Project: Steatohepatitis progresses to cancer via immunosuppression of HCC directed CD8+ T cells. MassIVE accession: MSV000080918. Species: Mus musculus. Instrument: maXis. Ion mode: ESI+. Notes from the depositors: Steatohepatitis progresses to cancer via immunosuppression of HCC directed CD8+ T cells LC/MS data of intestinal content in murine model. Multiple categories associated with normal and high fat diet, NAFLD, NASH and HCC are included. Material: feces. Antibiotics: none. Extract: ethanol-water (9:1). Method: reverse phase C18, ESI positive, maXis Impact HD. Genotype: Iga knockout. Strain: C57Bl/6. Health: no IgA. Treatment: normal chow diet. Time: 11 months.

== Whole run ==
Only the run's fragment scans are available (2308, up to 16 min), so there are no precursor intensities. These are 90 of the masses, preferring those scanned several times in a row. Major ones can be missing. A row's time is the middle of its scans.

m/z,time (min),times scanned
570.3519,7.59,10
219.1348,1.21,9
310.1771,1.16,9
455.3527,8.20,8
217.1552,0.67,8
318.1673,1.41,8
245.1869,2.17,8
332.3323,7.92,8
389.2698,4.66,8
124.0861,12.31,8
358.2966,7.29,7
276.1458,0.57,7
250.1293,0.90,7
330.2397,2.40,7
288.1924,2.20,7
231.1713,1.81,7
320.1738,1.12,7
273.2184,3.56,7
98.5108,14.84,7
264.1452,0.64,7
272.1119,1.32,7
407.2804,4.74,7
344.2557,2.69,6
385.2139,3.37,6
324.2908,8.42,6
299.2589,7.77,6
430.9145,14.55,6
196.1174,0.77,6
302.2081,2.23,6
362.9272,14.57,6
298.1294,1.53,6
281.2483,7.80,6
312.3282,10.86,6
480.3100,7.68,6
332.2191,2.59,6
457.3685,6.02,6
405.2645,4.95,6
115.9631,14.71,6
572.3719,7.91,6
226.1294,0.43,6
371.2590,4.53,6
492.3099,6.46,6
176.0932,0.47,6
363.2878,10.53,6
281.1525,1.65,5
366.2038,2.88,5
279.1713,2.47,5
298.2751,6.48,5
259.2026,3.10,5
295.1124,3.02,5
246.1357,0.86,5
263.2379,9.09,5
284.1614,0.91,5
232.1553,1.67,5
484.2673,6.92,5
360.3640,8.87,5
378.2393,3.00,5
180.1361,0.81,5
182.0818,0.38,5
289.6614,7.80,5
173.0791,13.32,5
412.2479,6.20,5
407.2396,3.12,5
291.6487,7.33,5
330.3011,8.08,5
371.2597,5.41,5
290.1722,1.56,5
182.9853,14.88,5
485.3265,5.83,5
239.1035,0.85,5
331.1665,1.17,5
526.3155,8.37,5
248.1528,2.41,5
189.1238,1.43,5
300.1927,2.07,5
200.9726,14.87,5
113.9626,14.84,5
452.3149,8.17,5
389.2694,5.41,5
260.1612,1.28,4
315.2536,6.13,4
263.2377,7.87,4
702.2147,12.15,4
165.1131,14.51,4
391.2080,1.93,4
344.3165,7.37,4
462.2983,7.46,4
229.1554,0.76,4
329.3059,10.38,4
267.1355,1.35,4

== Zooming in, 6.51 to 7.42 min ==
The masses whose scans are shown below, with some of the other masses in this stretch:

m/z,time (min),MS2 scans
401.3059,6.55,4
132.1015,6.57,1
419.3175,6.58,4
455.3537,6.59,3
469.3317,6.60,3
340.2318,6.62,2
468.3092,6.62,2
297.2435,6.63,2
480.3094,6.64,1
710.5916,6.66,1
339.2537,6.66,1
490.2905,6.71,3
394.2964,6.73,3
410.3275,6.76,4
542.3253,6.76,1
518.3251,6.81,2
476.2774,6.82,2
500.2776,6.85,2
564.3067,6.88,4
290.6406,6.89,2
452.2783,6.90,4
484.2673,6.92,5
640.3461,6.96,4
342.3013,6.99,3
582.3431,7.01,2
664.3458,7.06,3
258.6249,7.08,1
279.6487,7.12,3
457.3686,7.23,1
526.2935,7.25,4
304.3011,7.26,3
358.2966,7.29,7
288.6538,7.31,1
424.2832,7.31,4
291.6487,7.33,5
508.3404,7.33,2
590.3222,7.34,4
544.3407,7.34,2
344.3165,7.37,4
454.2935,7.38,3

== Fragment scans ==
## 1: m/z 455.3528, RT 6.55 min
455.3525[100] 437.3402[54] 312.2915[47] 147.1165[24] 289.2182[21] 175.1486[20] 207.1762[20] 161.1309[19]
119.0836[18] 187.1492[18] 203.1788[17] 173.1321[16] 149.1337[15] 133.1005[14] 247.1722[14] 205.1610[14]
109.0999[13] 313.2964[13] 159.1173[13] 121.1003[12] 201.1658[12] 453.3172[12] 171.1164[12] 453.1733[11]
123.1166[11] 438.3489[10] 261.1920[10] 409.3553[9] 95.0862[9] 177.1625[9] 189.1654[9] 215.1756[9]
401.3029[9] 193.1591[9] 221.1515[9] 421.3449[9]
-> The ion is C30H47O3+. A better scan would help confirm this.

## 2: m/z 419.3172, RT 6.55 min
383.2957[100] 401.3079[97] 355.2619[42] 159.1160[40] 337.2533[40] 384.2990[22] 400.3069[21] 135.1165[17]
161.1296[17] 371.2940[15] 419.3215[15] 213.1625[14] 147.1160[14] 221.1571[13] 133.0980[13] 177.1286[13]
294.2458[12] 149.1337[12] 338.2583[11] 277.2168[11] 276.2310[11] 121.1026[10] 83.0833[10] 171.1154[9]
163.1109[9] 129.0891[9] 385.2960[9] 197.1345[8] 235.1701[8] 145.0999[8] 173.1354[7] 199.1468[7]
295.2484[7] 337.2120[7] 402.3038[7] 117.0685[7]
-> Ion C26H43O4+, likely [M+H]+ of C26H42O4; structure open. (p = 0.88). Likely class: Steroids and steroid derivatives.
Peak assignments:
- 135.1165 C10H15+
- 147.1160 C11H15+
- 159.1160 C12H15+
- 163.1109 C11H15O+
- 199.1468 C15H19+
- 213.1625 C16H21+
- 235.1701 C15H23O2+
- 277.2168 C18H29O2+
- 337.2533 C24H33O+
- 355.2619 C24H35O2+
- 371.2940 C25H39O2+
- 383.2957 C26H39O2+

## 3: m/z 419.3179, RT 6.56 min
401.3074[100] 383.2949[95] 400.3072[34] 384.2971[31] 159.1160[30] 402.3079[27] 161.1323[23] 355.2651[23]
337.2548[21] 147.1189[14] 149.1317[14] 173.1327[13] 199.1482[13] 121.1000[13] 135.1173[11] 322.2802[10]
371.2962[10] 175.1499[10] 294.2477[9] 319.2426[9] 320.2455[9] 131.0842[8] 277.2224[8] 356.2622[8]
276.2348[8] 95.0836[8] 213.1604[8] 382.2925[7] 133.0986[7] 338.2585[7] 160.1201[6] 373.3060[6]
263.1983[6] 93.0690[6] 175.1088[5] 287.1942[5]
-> The ion is C26H43O4+. A better scan would help confirm this.

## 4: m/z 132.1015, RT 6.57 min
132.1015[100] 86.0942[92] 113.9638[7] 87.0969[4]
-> Ion formula probably C6H14NO2+.

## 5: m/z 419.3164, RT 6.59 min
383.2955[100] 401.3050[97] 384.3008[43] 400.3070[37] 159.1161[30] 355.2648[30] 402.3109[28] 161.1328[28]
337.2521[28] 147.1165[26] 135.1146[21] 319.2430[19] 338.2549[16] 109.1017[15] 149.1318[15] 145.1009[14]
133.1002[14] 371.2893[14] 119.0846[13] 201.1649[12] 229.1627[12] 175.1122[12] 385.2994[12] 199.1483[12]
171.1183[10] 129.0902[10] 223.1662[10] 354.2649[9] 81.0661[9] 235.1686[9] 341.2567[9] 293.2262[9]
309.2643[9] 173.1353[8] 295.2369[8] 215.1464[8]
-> The ion is C26H43O4+. (p = 1.00).
Peak assignments:
- 109.1017 C8H13+
- 119.0846 C9H11+
- 129.0902 C7H13O2+
- 133.1002 C10H13+
- 145.1009 C11H13+
- 147.1165 C11H15+
- 149.1318 C11H17+
- 159.1161 C12H15+
- 161.1328 C12H17+
- 175.1122 C12H15O+
- 199.1483 C15H19+
- 235.1686 C15H23O2+
- 319.2430 C24H31+
- 337.2521 C24H33O+
- 355.2648 C24H35O2+
- 383.2955 C26H39O2+
- 401.3050 C26H41O3+

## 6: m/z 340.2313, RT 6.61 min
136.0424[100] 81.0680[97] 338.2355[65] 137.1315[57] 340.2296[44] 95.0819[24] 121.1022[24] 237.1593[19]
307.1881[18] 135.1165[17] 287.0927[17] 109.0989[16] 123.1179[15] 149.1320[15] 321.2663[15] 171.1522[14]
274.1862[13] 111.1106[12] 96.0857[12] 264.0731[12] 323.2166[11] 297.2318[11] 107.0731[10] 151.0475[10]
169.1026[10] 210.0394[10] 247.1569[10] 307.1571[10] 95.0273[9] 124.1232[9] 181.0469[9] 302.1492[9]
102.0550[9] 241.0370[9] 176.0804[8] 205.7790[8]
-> The ion is C19H34NO2S+.

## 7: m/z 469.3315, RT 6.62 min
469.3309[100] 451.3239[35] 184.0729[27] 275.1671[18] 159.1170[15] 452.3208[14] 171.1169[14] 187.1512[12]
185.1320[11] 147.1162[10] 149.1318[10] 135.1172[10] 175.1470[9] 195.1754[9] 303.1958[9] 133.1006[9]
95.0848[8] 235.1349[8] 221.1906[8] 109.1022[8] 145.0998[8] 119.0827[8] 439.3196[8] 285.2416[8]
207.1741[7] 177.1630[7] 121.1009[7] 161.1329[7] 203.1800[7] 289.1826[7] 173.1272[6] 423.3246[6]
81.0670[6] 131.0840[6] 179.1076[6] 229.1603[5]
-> Precursor loses CH2O to 439.3196, CH2O2 to 423.3246. By mass alone: 171.1169 C13H15+, 161.1329 C12H17+, 159.1170 C12H15+, 149.1318 C11H17+, 147.1162 C11H15+, 135.1172 C10H15+, 133.1006 C10H13+, 121.1009 C9H13+, 95.0848 C7H11+.

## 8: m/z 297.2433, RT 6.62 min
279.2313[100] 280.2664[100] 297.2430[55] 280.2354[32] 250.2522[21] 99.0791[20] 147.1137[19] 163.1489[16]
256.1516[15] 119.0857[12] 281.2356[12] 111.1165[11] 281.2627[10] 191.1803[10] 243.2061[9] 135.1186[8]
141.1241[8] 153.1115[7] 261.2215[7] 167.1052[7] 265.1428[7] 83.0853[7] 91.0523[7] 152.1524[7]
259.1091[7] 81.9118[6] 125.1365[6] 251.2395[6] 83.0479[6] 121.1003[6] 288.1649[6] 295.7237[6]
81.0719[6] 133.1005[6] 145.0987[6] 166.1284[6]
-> Ion C18H33O3+, likely [M+H]+ of C18H32O3; structure open.

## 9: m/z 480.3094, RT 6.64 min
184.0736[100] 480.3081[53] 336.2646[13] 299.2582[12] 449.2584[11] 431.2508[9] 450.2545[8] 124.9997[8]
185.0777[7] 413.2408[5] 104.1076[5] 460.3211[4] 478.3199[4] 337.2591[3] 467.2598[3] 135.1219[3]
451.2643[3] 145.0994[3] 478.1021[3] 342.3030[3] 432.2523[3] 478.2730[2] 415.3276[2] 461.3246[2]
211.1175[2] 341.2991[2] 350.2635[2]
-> Level 3: LPC 15:1 | C23H46NO7P | [M+H]+.
Peak assignments:
- 104.1076 C5H14NO+
- 124.9997 C2H6O4P+
- 184.0736 C5H15NO4P+
- 299.2582 C18H35O3+
- 336.2646 C17H39NO3P+
- 480.3081 precursor

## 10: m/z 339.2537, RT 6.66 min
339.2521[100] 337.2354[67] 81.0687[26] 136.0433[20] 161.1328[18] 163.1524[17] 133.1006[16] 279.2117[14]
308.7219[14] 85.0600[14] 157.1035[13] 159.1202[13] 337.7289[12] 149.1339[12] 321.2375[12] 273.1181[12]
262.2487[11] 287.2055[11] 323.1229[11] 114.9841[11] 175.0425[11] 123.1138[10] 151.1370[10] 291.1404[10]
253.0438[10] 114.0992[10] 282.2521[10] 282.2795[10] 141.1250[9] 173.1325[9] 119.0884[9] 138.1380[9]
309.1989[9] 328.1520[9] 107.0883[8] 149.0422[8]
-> The ion is C20H35O4+.

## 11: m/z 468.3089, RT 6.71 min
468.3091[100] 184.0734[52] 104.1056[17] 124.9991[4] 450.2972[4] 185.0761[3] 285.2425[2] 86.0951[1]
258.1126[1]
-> Fragments are those of a lysophosphatidylcholine. Mass fits LPC 14:0, C22H46NO7P, as [M+H]+.
Peak assignments:
- 124.9991 C2H6O4P+
- 184.0734 C5H15NO4P+
- 285.2425 C17H33O3+
- 450.2972 C22H45NO6P+
- 468.3091 precursor

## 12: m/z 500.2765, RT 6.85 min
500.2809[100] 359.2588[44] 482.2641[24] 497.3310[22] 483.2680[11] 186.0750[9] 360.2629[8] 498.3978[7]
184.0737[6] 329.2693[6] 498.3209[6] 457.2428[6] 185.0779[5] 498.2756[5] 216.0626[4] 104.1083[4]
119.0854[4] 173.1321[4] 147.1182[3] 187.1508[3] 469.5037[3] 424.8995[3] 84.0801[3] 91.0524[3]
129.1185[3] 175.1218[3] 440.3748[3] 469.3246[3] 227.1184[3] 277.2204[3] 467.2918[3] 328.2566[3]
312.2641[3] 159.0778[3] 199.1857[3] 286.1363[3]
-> Formula only (level 4): ion C25H43NO7P+; adduct uncertain.
Peak assignments:
- 84.0801 C5H10N+
- 119.0854 C9H11+
- 173.1321 C13H17+
- 184.0737 C5H15NO4P+
- 186.0750 C8H12NO4+
- 216.0626 C5H15NO6P+
- 329.2693 C19H37O4+
- 359.2588 C23H35O3+
- 482.2641 C25H41NO6P+
- 500.2809 precursor

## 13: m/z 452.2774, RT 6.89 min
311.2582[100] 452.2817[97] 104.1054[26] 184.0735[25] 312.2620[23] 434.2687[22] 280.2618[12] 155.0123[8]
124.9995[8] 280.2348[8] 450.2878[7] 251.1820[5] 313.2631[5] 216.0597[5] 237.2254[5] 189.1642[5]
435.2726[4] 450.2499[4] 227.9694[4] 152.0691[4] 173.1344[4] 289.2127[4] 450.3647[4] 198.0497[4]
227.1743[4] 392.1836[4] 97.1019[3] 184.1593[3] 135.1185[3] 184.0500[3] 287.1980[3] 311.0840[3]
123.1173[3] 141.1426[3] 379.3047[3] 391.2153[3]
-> Precursor ion composition C21H43NO7P+; no structure assigned.
Peak assignments:
- 124.9995 C2H6O4P+
- 184.0735 C5H15NO4P+
- 189.1642 C14H21+
- 280.2618 C18H34NO+
- 311.2582 C19H35O3+
- 452.2817 precursor

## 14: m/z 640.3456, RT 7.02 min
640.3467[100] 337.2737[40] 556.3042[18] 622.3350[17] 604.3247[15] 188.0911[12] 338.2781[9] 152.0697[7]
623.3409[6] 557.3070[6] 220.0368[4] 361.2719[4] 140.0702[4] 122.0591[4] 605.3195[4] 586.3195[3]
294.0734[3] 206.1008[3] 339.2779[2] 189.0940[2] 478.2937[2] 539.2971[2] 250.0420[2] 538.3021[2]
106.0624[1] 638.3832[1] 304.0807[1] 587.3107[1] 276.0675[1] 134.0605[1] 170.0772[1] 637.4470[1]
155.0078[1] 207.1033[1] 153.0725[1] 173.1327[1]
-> Ion C29H55NO12P+, likely [M+H]+ of C29H54NO12P; structure open. (p = 0.94).
Candidates for C29H54NO12P [M+H]+, with the chance of each:
- CCCCCC=CCC=CCCCCCCCC(=O)OCC(O)COP(=O)(O)OCCNCC1(O)OCC(O)C(O)C1O: 0.44
- CCCCCC=CCC=CCCCCCCCC(=O)OC(CO)COP(=O)(O)OCCNCC1(O)OCC(O)C(O)C1O: 0.27
- Hexosyl LPE 18:2, CCCCCC=CCC=CCCCCCCCC(=O)OC(CO)COP(=O)(O)OCCNC1OC(CO)C(O)C(O)C1O: 0.06
- something else: 0.23
Peak assignments:
- 122.0591 C7H8NO+
- 140.0702 C7H10NO2+
- 152.0697 C8H10NO2+
- 188.0911 C8H14NO4+
- 220.0368 C7H11NO5P+
- 294.0734 C10H17NO7P+
- 337.2737 C21H37O3+
- 361.2719 C23H37O3+
- 478.2937 C23H45NO7P+
- 539.2971 C25H48O10P+
- 556.3042 C28H47NO8P+
- 604.3247 C29H51NO10P+
- 622.3350 C29H53NO11P+
- 640.3467 precursor

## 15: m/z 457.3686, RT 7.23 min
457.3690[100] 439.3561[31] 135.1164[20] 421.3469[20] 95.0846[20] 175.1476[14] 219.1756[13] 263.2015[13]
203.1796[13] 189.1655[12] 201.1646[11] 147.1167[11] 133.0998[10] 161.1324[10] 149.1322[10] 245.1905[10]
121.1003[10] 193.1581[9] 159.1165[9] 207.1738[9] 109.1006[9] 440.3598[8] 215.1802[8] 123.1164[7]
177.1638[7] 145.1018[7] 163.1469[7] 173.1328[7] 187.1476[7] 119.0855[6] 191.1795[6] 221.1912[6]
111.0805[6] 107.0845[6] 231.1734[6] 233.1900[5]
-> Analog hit: Soyaspongenol C | CC1(C)C=CC2(C)CCC3(C)C(=CCC4C5(C)CCC(O)C(C)(CO)C5CCC43C)C2C1 | [M+H]+ | delta +15.9949 | +O. Ion C30H49O3+, neutral C30H48O3. The scaffold is a hypothesis.
Peak assignments:
- 95.0846 C7H11+
- 107.0845 C8H11+
- 109.1006 C8H13+
- 111.0805 C7H11O+
- 119.0855 C9H11+
- 121.1003 C9H13+
- 123.1164 C9H15+
- 135.1164 C10H15+
- 145.1018 C11H13+
- 147.1167 C11H15+
- 149.1322 C11H17+
- 159.1165 C12H15+
- 161.1324 C12H17+
- 173.1328 C13H17+
- 175.1476 C13H19+
- 177.1638 C13H21+
- 187.1476 C14H19+
- 191.1795 C14H23+
- 193.1581 C13H21O+
- 201.1646 C15H21+
- 203.1796 C15H23+
- 207.1738 C14H23O+
- 215.1802 C16H23+
- 231.1734 C16H23O+
- 233.1900 C16H25O+
- 245.1905 C17H25O+
- 263.2015 C17H27O2+
- 439.3561 C30H47O2+
- 457.3690 precursor

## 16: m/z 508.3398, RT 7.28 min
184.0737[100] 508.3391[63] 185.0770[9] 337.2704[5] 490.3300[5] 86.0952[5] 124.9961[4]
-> [M+H]+ of LPC 17:1, C25H50NO7P. (p = 0.90).
Peak assignments:
- 184.0737 C5H15NO4P+
- 490.3300 C25H49NO6P+
- 508.3391 precursor

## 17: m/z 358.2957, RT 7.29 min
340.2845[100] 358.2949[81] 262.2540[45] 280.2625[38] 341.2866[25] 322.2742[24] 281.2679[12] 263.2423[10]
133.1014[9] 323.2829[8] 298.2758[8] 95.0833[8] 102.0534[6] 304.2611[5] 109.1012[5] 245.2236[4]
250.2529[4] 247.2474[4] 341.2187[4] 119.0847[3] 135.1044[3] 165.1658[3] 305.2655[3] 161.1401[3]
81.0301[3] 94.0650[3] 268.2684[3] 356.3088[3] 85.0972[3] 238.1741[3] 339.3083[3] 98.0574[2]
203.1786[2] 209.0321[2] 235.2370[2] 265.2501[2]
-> The ion is C20H40NO4+. (p = 1.00).
Peak assignments:
- 109.1012 C8H13+
- 133.1014 C10H13+
- 262.2540 C18H32N+
- 280.2625 C18H34NO+
- 322.2742 C20H36NO2+
- 340.2845 C20H38NO3+
- 358.2949 precursor

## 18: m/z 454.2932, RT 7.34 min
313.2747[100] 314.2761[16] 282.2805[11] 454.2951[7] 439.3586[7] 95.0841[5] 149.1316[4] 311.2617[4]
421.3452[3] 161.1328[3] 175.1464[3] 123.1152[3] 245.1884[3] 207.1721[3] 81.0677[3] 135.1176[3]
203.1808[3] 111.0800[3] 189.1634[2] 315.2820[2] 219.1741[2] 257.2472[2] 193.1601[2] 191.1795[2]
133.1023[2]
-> LPE 16:0, C21H44NO7P, [M+H]+; lysophosphatidylethanolamine by its class-specific fragments.
Peak assignments:
- 313.2747 C19H37O3+
- 454.2951 precursor

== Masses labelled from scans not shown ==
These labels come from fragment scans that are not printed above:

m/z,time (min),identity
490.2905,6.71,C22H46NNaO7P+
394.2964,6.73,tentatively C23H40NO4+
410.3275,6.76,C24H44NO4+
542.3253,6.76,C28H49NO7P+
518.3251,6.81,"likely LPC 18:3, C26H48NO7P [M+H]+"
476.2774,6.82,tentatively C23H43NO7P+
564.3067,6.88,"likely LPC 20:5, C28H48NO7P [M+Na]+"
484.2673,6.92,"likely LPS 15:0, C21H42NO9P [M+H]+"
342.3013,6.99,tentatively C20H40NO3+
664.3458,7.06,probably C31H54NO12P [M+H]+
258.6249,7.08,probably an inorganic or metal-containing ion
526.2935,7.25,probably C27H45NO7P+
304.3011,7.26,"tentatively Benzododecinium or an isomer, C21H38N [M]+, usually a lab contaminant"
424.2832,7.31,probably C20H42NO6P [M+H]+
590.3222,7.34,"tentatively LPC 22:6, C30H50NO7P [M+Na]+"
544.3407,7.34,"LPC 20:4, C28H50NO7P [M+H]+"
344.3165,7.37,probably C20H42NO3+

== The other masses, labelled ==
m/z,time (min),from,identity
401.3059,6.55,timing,probably [M+H-H2O]+ of the molecule that gives 419.3175 (C26H42O4)
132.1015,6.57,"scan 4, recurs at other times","tentatively C6H14NO2+ (perhaps background, or a peak's tail)"
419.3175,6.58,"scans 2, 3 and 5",probably C26H42O4 [M+H]+
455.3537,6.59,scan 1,probably C30H47O3+
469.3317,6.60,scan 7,unknown
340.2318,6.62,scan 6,probably C19H34NO2S+
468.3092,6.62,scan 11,"LPC 14:0, C22H46NO7P [M+H]+"
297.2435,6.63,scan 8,probably C18H32O3 [M+H]+
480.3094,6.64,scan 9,"LPC 15:1, C23H46NO7P [M+H]+"
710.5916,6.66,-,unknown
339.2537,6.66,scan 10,probably C20H35O4+
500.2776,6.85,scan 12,C25H43NO7P+
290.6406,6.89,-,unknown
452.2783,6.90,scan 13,C21H43NO7P+
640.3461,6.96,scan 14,probably C29H54NO12P [M+H]+
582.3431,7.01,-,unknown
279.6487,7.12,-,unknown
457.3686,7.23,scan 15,probably C30H48O3 [M+H]+
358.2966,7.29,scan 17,C20H40NO4+
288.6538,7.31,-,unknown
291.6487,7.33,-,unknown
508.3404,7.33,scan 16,"LPC 17:1, C25H50NO7P [M+H]+"
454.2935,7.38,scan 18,"LPE 16:0, C21H44NO7P [M+H]+"

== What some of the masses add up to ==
- At 6.58 min, 2 masses probably come from one molecule, C26H42O4: 419.3175 [M+H]+ and 401.3059 [M+H-H2O]+.